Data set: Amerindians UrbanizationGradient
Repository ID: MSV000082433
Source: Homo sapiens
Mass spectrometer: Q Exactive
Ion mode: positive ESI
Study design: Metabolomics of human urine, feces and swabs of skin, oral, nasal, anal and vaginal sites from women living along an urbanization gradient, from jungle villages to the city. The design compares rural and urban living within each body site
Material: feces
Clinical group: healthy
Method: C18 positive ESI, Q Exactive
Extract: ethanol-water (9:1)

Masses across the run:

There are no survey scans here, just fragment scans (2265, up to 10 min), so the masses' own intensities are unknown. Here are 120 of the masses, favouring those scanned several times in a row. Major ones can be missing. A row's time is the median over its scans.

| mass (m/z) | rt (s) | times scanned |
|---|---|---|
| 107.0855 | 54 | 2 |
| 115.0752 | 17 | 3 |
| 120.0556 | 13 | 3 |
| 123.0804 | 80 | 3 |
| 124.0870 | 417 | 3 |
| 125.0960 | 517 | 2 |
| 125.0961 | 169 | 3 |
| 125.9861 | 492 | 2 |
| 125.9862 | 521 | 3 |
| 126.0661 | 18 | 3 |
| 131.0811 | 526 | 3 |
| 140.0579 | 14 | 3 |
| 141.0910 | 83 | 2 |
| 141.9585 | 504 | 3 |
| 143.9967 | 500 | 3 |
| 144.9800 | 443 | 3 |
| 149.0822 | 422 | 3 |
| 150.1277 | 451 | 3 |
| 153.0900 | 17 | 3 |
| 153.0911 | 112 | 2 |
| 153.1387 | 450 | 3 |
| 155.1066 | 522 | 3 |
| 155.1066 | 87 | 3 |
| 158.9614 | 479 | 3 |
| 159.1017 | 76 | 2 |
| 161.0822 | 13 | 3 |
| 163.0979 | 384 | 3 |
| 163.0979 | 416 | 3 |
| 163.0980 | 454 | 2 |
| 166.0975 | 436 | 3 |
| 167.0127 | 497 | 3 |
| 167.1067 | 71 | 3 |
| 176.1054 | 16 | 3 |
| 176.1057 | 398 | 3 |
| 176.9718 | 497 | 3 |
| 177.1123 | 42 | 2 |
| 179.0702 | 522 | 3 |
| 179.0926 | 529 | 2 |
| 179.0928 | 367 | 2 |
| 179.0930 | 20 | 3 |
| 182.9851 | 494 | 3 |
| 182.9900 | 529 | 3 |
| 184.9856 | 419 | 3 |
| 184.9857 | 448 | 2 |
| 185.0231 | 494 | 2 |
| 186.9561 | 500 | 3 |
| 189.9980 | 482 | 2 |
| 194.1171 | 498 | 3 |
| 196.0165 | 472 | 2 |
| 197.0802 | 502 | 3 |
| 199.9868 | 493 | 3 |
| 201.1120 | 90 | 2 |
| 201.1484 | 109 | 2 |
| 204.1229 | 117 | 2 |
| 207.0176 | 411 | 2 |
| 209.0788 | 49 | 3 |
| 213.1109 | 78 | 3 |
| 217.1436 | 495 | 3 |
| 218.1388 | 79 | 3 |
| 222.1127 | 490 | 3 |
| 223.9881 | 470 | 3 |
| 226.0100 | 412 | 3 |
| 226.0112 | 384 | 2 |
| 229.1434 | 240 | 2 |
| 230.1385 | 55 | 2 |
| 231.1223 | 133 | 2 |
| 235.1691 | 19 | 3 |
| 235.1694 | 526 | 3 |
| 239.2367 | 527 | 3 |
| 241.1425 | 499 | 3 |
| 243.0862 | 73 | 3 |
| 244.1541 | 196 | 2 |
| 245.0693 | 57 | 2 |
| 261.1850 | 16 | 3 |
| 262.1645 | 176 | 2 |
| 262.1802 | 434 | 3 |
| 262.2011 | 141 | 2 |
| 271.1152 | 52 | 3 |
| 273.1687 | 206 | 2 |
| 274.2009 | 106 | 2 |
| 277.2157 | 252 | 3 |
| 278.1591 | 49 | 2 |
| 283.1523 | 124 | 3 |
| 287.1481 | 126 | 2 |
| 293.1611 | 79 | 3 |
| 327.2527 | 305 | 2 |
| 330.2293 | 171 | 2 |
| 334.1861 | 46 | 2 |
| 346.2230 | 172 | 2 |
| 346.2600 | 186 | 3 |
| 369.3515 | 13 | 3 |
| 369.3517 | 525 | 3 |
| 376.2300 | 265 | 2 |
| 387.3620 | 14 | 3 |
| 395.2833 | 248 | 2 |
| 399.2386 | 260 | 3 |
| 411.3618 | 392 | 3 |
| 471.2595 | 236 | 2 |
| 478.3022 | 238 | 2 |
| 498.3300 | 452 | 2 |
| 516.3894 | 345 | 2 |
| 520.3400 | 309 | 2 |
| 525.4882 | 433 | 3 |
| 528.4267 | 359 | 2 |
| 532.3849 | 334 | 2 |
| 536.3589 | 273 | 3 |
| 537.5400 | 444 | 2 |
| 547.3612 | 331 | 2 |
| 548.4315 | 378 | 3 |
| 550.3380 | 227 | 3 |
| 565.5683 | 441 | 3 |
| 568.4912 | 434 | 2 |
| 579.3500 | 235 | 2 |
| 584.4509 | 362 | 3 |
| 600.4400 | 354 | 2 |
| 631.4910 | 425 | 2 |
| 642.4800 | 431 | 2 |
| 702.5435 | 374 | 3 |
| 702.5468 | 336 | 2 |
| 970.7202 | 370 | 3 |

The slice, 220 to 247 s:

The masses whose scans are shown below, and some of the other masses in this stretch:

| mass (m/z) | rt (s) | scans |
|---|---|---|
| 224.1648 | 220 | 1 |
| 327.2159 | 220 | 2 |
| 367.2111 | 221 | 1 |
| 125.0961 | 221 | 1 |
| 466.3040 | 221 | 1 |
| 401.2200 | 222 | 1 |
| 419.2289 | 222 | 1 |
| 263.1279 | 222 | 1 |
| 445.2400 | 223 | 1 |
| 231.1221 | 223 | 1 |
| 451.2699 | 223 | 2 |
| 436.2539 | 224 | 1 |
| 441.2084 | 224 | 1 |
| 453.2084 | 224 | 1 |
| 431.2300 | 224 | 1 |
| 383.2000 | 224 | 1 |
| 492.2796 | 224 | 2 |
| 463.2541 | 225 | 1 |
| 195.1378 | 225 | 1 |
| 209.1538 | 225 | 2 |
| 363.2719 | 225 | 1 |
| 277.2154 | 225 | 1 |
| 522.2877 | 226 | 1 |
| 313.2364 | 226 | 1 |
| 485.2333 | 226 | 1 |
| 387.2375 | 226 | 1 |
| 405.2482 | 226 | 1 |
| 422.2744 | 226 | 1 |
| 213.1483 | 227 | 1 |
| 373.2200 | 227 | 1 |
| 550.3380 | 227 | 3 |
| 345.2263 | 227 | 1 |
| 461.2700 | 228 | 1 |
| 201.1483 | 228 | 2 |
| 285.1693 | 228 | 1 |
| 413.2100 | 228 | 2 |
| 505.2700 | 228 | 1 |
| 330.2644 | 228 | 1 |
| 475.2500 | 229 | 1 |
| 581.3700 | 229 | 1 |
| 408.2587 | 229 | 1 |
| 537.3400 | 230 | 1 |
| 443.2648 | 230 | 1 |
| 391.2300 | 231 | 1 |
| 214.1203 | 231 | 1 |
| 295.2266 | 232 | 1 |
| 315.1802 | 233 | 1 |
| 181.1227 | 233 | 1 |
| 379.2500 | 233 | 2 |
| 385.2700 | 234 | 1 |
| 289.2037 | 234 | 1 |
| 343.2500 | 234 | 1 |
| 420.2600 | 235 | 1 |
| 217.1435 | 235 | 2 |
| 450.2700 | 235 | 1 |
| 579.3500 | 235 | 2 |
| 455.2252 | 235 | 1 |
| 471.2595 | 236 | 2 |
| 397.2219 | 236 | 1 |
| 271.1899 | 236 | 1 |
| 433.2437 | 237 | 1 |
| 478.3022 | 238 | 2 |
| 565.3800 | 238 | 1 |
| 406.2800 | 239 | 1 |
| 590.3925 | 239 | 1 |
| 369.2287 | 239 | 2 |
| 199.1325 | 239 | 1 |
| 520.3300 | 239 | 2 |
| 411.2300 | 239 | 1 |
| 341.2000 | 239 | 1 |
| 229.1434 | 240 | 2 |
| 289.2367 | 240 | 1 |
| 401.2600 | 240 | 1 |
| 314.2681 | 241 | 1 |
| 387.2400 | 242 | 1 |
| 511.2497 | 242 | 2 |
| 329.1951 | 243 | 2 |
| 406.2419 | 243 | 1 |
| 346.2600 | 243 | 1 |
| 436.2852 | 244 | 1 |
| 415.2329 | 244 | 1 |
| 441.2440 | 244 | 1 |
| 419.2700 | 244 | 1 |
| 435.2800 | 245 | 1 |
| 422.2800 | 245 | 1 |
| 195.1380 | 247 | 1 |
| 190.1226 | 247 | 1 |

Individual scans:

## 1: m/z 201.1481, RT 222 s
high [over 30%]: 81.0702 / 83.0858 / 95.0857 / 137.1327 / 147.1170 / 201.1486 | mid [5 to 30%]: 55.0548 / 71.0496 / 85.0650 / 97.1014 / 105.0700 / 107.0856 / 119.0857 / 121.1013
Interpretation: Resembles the [M+H-H2O]+ spectrum of Brassylic acid (O=C(O)CCCCCCCCCCCC(=O)O, m/z 227.1642); the precursor differs by -C2H2. That gives C11H21O3+. The scaffold is a hypothesis.
Assigned peaks: 201.1486: precursor; 147.1170: C11H15+ loss of 3 H2O; 137.1327: C10H17+ loss of CH2O2 + H2O; 119.0857: C9H11+; 107.0856: C8H11+; 105.0700: C8H9+; 97.1014: C7H13+; 95.0857: C7H11+; 85.0650: C5H9O+; 83.0858: C6H11+; 81.0702: C6H9+; 71.0496: C4H7O+; 55.0548: C4H7+

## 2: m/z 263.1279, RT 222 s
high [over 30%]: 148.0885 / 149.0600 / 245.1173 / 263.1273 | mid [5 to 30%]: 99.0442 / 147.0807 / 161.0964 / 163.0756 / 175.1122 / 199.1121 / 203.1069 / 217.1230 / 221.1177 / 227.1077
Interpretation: The ion is C15H19O4+.
Assigned peaks: 263.1273: precursor; 245.1173: C15H17O3+ loss of H2O; 227.1077: C15H15O2+ loss of 2 H2O; 221.1177: C13H17O3+ loss of C2H2O; 217.1230: C14H17O2+ loss of CH2O2; 203.1069: C13H15O2+ loss of C2H4O2; 199.1121: C14H15O+ loss of CH2O2 + H2O; 175.1122: C12H15O+ loss of C3H4O3; 163.0756: C10H11O2+; 161.0964: C11H13O+; 149.0600: C9H9O2+; 148.0885: C10H12O+•; 147.0807: C10H11O+; 99.0442: C5H7O2+

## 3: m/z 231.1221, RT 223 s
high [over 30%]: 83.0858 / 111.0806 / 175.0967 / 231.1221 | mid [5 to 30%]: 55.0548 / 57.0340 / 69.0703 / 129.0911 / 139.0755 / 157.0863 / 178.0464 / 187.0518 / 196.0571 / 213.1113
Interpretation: The ion is C11H19O5+.
Assigned peaks: 231.1221: precursor; 175.0967: C8H15O4+ loss of C3H4O; 157.0863: C8H13O3+ loss of C3H6O2; 139.0755: C8H11O2+ loss of C3H8O3; 129.0911: C7H13O2+; 111.0806: C7H11O+; 83.0858: C6H11+; 69.0703: C5H9+; 57.0340: C3H5O+; 55.0548: C4H7+

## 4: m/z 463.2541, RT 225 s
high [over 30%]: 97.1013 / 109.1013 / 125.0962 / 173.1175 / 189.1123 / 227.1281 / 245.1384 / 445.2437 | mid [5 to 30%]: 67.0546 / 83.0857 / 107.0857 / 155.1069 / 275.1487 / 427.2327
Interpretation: Best ion formula, uncertain: C22H39O10+. This ion alone may not settle the call.
Assigned peaks: 445.2437: C22H37O9+ loss of H2O; 427.2327: C22H35O8+ loss of 2 H2O; 275.1487: C13H23O6+; 245.1384: C12H21O5+; 227.1281: C12H19O4+; 189.1123: C9H17O4+; 173.1175: C9H17O3+; 155.1069: C9H15O2+; 109.1013: C8H13+; 107.0857: C8H11+; 97.1013: C7H13+; 83.0857: C6H11+; 67.0546: C5H7+

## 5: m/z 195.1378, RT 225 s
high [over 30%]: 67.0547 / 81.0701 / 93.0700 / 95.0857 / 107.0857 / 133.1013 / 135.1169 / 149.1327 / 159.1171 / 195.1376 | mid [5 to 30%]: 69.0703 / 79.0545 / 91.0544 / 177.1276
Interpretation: The ion is C12H19O2+.
Assigned peaks: 195.1376: precursor; 177.1276: C12H17O+ loss of H2O; 159.1171: C12H15+ loss of 2 H2O; 149.1327: C11H17+ loss of CH2O2; 135.1169: C10H15+ loss of C2H4O2; 107.0857: C8H11+ loss of C4H8O2; 95.0857: C7H11+; 93.0700: C7H9+; 91.0544: C7H7+; 81.0701: C6H9+; 79.0545: C6H7+; 69.0703: C5H9+; 67.0547: C5H7+

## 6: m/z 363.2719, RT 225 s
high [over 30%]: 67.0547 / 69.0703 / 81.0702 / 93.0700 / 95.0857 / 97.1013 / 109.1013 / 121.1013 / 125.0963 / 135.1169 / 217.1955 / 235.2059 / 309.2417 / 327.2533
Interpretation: Likely the lipid MG 16:0;O2 (C19H38O6, [M+H]+).
Assigned peaks: 327.2533: C19H35O4+ loss of 2 H2O; 309.2417: C19H33O3+ loss of 3 H2O; 235.2059: C16H27O+; 217.1955: C16H25+; 135.1169: C10H15+; 109.1013: C8H13+; 97.1013: C7H13+; 95.0857: C7H11+; 93.0700: C7H9+; 81.0702: C6H9+; 69.0703: C5H9+; 67.0547: C5H7+

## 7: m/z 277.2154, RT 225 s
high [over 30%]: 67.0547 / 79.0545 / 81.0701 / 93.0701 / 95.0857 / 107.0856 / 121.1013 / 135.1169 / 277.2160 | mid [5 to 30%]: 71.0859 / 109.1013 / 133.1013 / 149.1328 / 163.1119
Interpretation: The ion is C18H29O2+.
Assigned peaks: 277.2160: precursor; 163.1119: C11H15O+; 149.1328: C11H17+; 135.1169: C10H15+; 109.1013: C8H13+; 107.0856: C8H11+; 95.0857: C7H11+; 93.0701: C7H9+; 81.0701: C6H9+; 79.0545: C6H7+; 71.0859: C5H11+; 67.0547: C5H7+

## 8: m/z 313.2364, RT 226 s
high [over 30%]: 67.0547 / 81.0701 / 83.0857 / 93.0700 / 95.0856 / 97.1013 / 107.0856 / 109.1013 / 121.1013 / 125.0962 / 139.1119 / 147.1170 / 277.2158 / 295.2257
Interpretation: The ion is C18H33O4+.
Assigned peaks: 295.2257: C18H31O3+ loss of H2O; 277.2158: C18H29O2+ loss of 2 H2O; 147.1170: C11H15+; 139.1119: C9H15O+; 109.1013: C8H13+; 107.0856: C8H11+; 97.1013: C7H13+; 95.0856: C7H11+; 93.0700: C7H9+; 83.0857: C6H11+; 81.0701: C6H9+; 67.0547: C5H7+

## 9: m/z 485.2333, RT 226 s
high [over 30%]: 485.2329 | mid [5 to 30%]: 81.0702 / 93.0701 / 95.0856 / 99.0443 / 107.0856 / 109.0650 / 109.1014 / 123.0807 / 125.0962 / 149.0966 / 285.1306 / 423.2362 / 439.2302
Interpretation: Ranked ion formulas (unconfirmed): C19H37N2O12+, score 0.72. If right, neutral C19H36N2O12, [M+H]+. Under C19H37N2O12+: fragment formulas: 439.2302 C18H35N2O10+, 423.2362 C18H35N2O9+, 285.1306 C9H21N2O8+, 149.0966 C10H13O+, 109.1014 C8H13+, 109.0650 C7H9O+, 107.0856 C8H11+, 99.0443 C5H7O2+, 95.0856 C7H11+, 93.0701 C7H9+, 81.0702 C6H9+.

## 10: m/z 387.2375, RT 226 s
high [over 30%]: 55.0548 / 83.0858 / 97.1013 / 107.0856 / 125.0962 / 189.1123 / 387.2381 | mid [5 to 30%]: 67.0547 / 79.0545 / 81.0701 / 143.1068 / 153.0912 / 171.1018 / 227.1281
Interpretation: The ion is C20H35O7+.
Assigned peaks: 387.2381: precursor; 227.1281: C12H19O4+; 189.1123: C9H17O4+; 171.1018: C9H15O3+; 153.0912: C9H13O2+; 143.1068: C8H15O2+; 107.0856: C8H11+; 97.1013: C7H13+; 83.0858: C6H11+; 81.0701: C6H9+; 79.0545: C6H7+; 67.0547: C5H7+; 55.0548: C4H7+

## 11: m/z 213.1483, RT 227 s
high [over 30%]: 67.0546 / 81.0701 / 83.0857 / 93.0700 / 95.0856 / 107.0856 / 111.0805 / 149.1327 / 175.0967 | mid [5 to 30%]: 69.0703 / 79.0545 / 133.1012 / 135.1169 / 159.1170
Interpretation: The ion is C12H21O3+.
Assigned peaks: 159.1170: C12H15+ loss of 3 H2O; 149.1327: C11H17+ loss of CH2O2 + H2O; 135.1169: C10H15+ loss of C2H6O3; 111.0805: C7H11O+; 107.0856: C8H11+; 95.0856: C7H11+; 93.0700: C7H9+; 83.0857: C6H11+; 81.0701: C6H9+; 79.0545: C6H7+; 69.0703: C5H9+; 67.0546: C5H7+

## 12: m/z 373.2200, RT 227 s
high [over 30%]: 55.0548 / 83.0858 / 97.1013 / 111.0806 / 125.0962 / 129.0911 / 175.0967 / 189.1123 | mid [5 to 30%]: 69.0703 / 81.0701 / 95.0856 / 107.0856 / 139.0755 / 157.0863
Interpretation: Best ion formula, uncertain: C19H33O7+. This scan alone may not settle the call.
Assigned peaks: 189.1123: C9H17O4+; 175.0967: C8H15O4+; 157.0863: C8H13O3+; 139.0755: C8H11O2+; 129.0911: C7H13O2+; 111.0806: C7H11O+; 107.0856: C8H11+; 97.1013: C7H13+; 95.0856: C7H11+; 83.0858: C6H11+; 81.0701: C6H9+; 69.0703: C5H9+; 55.0548: C4H7+

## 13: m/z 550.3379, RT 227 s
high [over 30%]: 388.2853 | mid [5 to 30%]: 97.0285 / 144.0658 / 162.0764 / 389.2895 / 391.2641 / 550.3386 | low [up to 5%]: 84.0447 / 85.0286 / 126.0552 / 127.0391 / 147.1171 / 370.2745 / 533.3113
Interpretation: Level 4: C30H48NO8+.
Assigned peaks: 550.3386: precursor; 533.3113: C30H45O8+ loss of NH3; 391.2641: C27H35O2+; 388.2853: C24H38NO3+; 370.2745: C24H36NO2+; 162.0764: C6H12NO4+; 147.1171: C11H15+; 144.0658: C6H10NO3+; 127.0391: C6H7O3+; 97.0285: C5H5O2+; 84.0447: C4H6NO+

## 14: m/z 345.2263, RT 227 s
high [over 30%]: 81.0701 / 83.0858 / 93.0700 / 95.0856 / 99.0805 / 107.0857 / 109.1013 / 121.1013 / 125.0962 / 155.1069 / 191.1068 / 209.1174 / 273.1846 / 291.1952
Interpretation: The ion is C18H33O6+. This ion alone may not settle the call.
Assigned peaks: 291.1952: C18H27O3+ loss of 3 H2O; 273.1846: C18H25O2+; 155.1069: C9H15O2+; 109.1013: C8H13+; 107.0857: C8H11+; 99.0805: C6H11O+; 95.0856: C7H11+; 93.0700: C7H9+; 83.0858: C6H11+; 81.0701: C6H9+

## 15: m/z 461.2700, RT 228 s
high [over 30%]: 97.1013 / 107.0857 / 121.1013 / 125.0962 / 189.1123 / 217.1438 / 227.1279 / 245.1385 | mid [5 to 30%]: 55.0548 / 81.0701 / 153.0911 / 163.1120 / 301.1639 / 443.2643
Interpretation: Small ions: 163.1120 C11H15O+, 107.0857 C8H11+, 97.1013 C7H13+, 81.0701 C6H9+, 55.0548 C4H7+.

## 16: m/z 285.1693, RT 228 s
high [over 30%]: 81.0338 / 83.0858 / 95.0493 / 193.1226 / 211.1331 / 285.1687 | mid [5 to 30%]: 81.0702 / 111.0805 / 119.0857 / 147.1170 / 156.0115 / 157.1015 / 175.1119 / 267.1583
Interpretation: The ion is C15H25O5+.
Assigned peaks: 285.1687: precursor; 267.1583: C15H23O4+ loss of H2O; 211.1331: C12H19O3+ loss of C3H6O2; 193.1226: C12H17O2+ loss of C3H8O3; 175.1119: C12H15O+; 157.1015: C12H13+; 147.1170: C11H15+; 119.0857: C9H11+; 111.0805: C7H11O+; 95.0493: C6H7O+; 83.0858: C6H11+; 81.0702: C6H9+; 81.0338: C5H5O+

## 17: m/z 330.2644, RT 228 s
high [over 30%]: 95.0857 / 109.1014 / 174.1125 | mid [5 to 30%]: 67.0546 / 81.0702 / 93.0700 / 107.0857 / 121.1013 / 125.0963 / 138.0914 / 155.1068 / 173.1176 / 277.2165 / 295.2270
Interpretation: The ion is C18H36NO4+.
Assigned peaks: 295.2270: C18H31O3+ loss of H2O + NH3; 277.2165: C18H29O2+ loss of 2 H2O + NH3; 174.1125: C8H16NO3+; 173.1176: C9H17O3+; 155.1068: C9H15O2+; 109.1014: C8H13+; 107.0857: C8H11+; 95.0857: C7H11+; 93.0700: C7H9+; 81.0702: C6H9+; 67.0546: C5H7+

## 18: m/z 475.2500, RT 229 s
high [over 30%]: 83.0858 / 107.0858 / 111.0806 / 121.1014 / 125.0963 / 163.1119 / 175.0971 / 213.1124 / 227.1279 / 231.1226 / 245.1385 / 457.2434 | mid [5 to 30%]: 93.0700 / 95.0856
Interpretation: Ranked ion formulas (unconfirmed): C27H39O5S+, score 0.52; C30H35O5+, score 0.41. Under C27H39O5S+: assigned ions: 457.2434 C27H37O4S+, 245.1385 C12H21O5+, 231.1226 C11H19O5+, 227.1279 C12H19O4+, 213.1124 C11H17O4+, 175.0971 C8H15O4+, 163.1119 C11H15O+, 111.0806 C7H11O+, 107.0858 C8H11+, 95.0856 C7H11+, 93.0700 C7H9+, 83.0858 C6H11+.

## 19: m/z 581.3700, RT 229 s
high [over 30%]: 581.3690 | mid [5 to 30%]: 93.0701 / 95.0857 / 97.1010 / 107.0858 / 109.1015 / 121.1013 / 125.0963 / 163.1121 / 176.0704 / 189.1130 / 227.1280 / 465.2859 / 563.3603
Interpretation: Ranked ion formulas (unconfirmed): C33H49N4O5+, score 0.19. Mass differences fit H2O to 563.3603. Small ions: 163.1121 C11H15O+, 109.1015 C8H13+, 107.0858 C8H11+, 97.1010 C7H13+, 95.0857 C7H11+, 93.0701 C7H9+.

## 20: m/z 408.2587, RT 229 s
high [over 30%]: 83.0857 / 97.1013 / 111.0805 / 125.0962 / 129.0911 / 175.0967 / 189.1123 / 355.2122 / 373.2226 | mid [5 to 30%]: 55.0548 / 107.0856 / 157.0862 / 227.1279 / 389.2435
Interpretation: The ion is C19H38NO8+.
Assigned peaks: 373.2226: C19H33O7+ loss of H2O + NH3; 355.2122: C19H31O6+ loss of 2 H2O + NH3; 189.1123: C9H17O4+; 175.0967: C8H15O4+; 157.0862: C8H13O3+; 129.0911: C7H13O2+; 111.0805: C7H11O+; 107.0856: C8H11+; 97.1013: C7H13+; 83.0857: C6H11+; 55.0548: C4H7+

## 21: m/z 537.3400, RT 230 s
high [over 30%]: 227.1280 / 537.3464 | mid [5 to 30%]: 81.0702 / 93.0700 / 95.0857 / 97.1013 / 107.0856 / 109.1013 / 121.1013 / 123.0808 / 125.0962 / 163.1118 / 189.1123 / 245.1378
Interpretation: Small ions: 109.1013 C8H13+, 107.0856 C8H11+, 97.1013 C7H13+, 95.0857 C7H11+, 93.0700 C7H9+, 81.0702 C6H9+.

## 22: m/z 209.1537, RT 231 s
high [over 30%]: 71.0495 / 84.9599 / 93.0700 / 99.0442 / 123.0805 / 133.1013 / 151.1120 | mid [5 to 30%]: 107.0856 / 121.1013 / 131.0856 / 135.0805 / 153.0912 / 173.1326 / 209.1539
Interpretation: The ion is C13H21O2+.
Assigned peaks: 209.1539: precursor; 173.1326: C13H17+ loss of 2 H2O; 153.0912: C9H13O2+ loss of C4H8; 151.1120: C10H15O+ loss of C3H6O; 135.0805: C9H11O+ loss of C4H10O; 131.0856: C10H11+; 107.0856: C8H11+; 99.0442: C5H7O2+; 93.0700: C7H9+; 71.0495: C4H7O+

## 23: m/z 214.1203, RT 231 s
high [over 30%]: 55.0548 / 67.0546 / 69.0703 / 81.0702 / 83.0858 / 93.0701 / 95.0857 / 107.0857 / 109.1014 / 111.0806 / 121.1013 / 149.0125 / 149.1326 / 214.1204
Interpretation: Best ion formula, uncertain: C12H17NNaO+. This ion alone may not settle the call.
Assigned peaks: 214.1204: precursor; 149.1326: C11H17+ loss of CNNaO; 111.0806: C7H11O+; 109.1014: C8H13+; 107.0857: C8H11+; 95.0857: C7H11+; 93.0701: C7H9+; 83.0858: C6H11+; 81.0702: C6H9+; 69.0703: C5H9+; 67.0546: C5H7+; 55.0548: C4H7+

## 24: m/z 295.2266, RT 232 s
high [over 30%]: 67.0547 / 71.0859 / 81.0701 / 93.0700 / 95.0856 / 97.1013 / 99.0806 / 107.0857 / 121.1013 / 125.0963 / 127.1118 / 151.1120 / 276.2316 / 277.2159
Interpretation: The ion is C18H31O3+.
Assigned peaks: 277.2159: C18H29O2+ loss of H2O; 151.1120: C10H15O+; 127.1118: C8H15O+; 107.0857: C8H11+; 99.0806: C6H11O+; 97.1013: C7H13+; 95.0856: C7H11+; 93.0700: C7H9+; 81.0701: C6H9+; 71.0859: C5H11+; 67.0547: C5H7+

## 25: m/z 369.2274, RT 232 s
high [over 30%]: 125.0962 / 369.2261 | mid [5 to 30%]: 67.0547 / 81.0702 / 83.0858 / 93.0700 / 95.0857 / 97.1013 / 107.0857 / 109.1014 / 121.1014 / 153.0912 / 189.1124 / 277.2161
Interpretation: Best ion formula, uncertain: C20H33O6+.
Assigned peaks: 369.2261: precursor; 277.2161: C18H29O2+ loss of C2H4O4; 189.1124: C9H17O4+; 153.0912: C9H13O2+; 109.1014: C8H13+; 107.0857: C8H11+; 97.1013: C7H13+; 95.0857: C7H11+; 93.0700: C7H9+; 83.0858: C6H11+; 81.0702: C6H9+; 67.0547: C5H7+

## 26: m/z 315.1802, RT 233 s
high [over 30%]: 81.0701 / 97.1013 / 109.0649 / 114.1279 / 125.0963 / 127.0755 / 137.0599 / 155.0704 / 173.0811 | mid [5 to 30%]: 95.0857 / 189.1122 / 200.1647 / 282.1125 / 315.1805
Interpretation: The ion is C16H27O6+.
Assigned peaks: 315.1805: precursor; 189.1122: C9H17O4+; 173.0811: C8H13O4+; 155.0704: C8H11O3+; 137.0599: C8H9O2+; 127.0755: C7H11O2+; 109.0649: C7H9O+; 97.1013: C7H13+; 95.0857: C7H11+; 81.0701: C6H9+

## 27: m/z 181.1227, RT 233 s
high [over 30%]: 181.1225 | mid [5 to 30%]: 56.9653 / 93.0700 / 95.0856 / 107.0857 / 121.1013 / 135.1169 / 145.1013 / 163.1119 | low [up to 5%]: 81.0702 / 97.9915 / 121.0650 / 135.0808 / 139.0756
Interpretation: [M+H]+ of C11H16O2. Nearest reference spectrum Dihydroactinidiolide, CC1(C)CCCC2(C)OC(=O)C=C12; the fit is partial, so an isomer is as likely.
Assigned peaks: 181.1225: precursor; 163.1119: C11H15O+ loss of H2O; 145.1013: C11H13+ loss of 2 H2O; 139.0756: C8H11O2+ loss of C3H6; 135.1169: C10H15+ loss of CH2O2; 121.0650: C8H9O+ loss of C3H8O; 107.0857: C8H11+ loss of C3H6O2; 95.0856: C7H11+ loss of C4H6O2; 93.0700: C7H9+ loss of C4H8O2; 81.0702: C6H9+

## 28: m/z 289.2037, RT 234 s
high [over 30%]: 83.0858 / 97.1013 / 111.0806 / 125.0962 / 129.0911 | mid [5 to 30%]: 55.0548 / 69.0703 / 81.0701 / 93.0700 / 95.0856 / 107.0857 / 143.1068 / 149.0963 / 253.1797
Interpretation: Small ions: 111.0806 C7H11O+, 97.1013 C7H13+, 95.0856 C7H11+, 83.0858 C6H11+, 81.0701 C6H9+, 69.0703 C5H9+, 55.0548 C4H7+.

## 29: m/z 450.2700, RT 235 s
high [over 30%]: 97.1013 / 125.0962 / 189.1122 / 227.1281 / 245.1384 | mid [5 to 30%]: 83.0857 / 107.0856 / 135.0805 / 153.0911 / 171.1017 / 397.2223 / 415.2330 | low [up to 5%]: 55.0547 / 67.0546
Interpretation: Best ion formula, uncertain: C21H40NO9+.
Assigned peaks: 415.2330: C21H35O8+ loss of H2O + NH3; 397.2223: C21H33O7+ loss of 2 H2O + NH3; 245.1384: C12H21O5+; 227.1281: C12H19O4+; 189.1122: C9H17O4+; 171.1017: C9H15O3+; 153.0911: C9H13O2+; 135.0805: C9H11O+; 107.0856: C8H11+; 97.1013: C7H13+; 83.0857: C6H11+; 67.0546: C5H7+; 55.0547: C4H7+

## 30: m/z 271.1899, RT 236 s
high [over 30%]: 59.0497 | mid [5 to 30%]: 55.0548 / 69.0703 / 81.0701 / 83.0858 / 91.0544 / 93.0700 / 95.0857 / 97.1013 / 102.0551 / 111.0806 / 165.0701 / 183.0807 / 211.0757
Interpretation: Ion C15H27O4+, likely [M+H]+ of C15H26O4; structure open.
Assigned peaks: 111.0806: C7H11O+; 97.1013: C7H13+; 95.0857: C7H11+; 93.0700: C7H9+; 91.0544: C7H7+; 83.0858: C6H11+; 81.0701: C6H9+; 69.0703: C5H9+; 59.0497: C3H7O+; 55.0548: C4H7+

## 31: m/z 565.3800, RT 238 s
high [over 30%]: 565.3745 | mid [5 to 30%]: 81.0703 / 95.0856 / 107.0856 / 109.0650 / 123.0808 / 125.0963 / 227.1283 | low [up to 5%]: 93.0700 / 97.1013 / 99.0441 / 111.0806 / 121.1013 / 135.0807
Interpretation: Small ions: 135.0807 C9H11O+, 111.0806 C7H11O+, 109.0650 C7H9O+, 107.0856 C8H11+, 97.1013 C7H13+, 95.0856 C7H11+, 93.0700 C7H9+, 81.0703 C6H9+.

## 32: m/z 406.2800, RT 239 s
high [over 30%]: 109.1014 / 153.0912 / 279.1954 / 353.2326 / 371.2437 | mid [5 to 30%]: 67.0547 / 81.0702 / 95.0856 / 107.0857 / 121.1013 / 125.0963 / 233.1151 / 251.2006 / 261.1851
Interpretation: Ion C20H40NO7+, likely [M+NH4]+ of C20H36O7; structure open.
Assigned peaks: 371.2437: C20H35O6+ loss of H2O + NH3; 353.2326: C20H33O5+ loss of 2 H2O + NH3; 279.1954: C17H27O3+; 261.1851: C17H25O2+; 153.0912: C9H13O2+; 109.1014: C8H13+; 107.0857: C8H11+; 95.0856: C7H11+; 81.0702: C6H9+; 67.0547: C5H7+

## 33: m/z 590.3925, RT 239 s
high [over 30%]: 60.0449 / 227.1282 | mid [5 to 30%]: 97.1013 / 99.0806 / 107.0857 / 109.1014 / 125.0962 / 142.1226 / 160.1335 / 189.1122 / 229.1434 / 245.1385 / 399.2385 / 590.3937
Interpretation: Best ion formula, uncertain: C30H56NO10+. This ion alone may not settle the call.
Assigned peaks: 590.3937: precursor; 399.2385: C21H35O7+; 245.1385: C12H21O5+; 229.1434: C12H21O4+; 227.1282: C12H19O4+; 189.1122: C9H17O4+; 160.1335: C8H18NO2+; 142.1226: C8H16NO+; 109.1014: C8H13+; 107.0857: C8H11+; 99.0806: C6H11O+; 97.1013: C7H13+; 60.0449: C2H6NO+

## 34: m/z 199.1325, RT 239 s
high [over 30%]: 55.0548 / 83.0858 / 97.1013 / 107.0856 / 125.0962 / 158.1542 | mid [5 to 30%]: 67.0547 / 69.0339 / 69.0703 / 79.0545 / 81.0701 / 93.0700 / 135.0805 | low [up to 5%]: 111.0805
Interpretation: The ion is C11H19O3+.
Chance of each structure for C11H20O4 [M+H-H2O]+: azelaic acid monoethyl ester, CCOC(=O)CCCCCCCC(=O)O: 0.30; none of these: 0.70
Assigned peaks: 135.0805: C9H11O+; 111.0805: C7H11O+ loss of C4H8O2; 107.0856: C8H11+ loss of C3H8O3; 97.1013: C7H13+; 93.0700: C7H9+; 83.0858: C6H11+; 81.0701: C6H9+; 79.0545: C6H7+; 69.0703: C5H9+; 69.0339: C4H5O+; 67.0547: C5H7+; 55.0548: C4H7+

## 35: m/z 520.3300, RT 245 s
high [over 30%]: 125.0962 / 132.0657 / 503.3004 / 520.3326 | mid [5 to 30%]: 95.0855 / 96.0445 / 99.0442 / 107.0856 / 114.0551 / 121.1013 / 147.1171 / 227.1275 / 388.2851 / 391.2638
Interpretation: Small ions: 147.1171 C11H15+, 132.0657 C5H10NO3+, 114.0551 C5H8NO2+, 107.0856 C8H11+, 99.0442 C5H7O2+, 96.0445 C5H6NO+, 95.0855 C7H11+.

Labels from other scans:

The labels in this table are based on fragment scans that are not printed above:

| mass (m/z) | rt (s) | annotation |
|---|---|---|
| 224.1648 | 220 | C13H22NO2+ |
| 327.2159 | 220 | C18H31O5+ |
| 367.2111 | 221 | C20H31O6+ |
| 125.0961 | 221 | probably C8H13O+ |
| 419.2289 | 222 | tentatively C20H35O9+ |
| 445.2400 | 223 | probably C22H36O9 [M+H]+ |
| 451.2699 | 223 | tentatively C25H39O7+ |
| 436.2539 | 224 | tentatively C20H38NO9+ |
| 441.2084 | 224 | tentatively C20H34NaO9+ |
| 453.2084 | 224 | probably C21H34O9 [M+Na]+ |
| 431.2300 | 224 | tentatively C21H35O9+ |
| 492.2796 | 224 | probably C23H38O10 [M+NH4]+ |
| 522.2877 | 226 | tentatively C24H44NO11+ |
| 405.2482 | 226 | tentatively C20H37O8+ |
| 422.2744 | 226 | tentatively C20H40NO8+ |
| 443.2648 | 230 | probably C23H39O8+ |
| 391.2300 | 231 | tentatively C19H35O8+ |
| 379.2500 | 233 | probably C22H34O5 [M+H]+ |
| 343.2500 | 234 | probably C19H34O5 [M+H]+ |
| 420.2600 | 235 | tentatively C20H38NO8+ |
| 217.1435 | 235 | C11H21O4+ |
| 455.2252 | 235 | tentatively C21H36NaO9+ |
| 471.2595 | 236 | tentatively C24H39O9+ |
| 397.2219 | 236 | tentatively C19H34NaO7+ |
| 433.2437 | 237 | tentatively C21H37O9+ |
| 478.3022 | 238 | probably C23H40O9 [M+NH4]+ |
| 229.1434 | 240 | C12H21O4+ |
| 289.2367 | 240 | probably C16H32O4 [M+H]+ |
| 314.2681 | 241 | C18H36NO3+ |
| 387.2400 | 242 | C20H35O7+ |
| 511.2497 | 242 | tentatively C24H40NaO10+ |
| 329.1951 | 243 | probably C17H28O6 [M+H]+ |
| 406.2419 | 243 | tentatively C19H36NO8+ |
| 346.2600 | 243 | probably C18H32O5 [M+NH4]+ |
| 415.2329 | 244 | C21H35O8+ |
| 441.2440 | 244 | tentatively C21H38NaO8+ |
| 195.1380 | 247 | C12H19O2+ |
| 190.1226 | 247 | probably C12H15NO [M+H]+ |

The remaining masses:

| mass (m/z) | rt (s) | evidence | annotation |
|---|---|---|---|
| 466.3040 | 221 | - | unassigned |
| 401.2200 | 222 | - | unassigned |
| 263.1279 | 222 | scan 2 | C15H19O4+ |
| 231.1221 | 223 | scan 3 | C11H19O5+ |
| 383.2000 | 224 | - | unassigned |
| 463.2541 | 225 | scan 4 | tentatively C22H39O10+ |
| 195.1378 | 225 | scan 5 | C12H19O2+ |
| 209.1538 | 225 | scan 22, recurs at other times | C13H21O2+ (perhaps background, or a peak's tail) |
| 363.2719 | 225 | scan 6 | likely MG 16:0;O2, C19H38O6 [M+H]+ |
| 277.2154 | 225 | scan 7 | C18H29O2+ |
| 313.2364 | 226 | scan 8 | C18H33O4+ |
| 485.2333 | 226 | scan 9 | unassigned |
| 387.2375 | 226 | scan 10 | C20H35O7+ |
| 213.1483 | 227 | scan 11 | C12H21O3+ |
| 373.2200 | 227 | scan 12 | tentatively C19H33O7+ |
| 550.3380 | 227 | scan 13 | C30H48NO8+ |
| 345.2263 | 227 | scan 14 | probably C18H33O6+ |
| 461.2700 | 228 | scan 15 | unassigned |
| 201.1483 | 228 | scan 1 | C11H21O3+ |
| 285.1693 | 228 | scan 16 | C15H25O5+ |
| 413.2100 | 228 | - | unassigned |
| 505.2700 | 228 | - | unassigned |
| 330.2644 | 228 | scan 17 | C18H36NO4+ |
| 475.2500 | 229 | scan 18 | unassigned |
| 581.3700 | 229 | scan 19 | unassigned |
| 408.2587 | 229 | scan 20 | C19H38NO8+ |
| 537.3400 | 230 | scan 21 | unassigned |
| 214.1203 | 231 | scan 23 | tentatively C12H17NNaO+ |
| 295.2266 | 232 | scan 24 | C18H31O3+ |
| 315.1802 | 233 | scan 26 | C16H27O6+ |
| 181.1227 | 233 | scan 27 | tentatively Dihydroactinidiolide or an isomer, C11H16O2 [M+H]+ |
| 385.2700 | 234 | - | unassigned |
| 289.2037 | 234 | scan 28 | unassigned |
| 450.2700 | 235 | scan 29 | tentatively C21H40NO9+ |
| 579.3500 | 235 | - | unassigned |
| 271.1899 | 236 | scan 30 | probably C15H26O4 [M+H]+ |
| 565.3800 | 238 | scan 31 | unassigned |
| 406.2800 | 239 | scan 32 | probably C20H36O7 [M+NH4]+ |
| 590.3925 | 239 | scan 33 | tentatively C30H56NO10+ |
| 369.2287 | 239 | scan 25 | tentatively C20H33O6+ |
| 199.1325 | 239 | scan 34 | C11H19O3+ |
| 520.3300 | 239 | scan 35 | unassigned |
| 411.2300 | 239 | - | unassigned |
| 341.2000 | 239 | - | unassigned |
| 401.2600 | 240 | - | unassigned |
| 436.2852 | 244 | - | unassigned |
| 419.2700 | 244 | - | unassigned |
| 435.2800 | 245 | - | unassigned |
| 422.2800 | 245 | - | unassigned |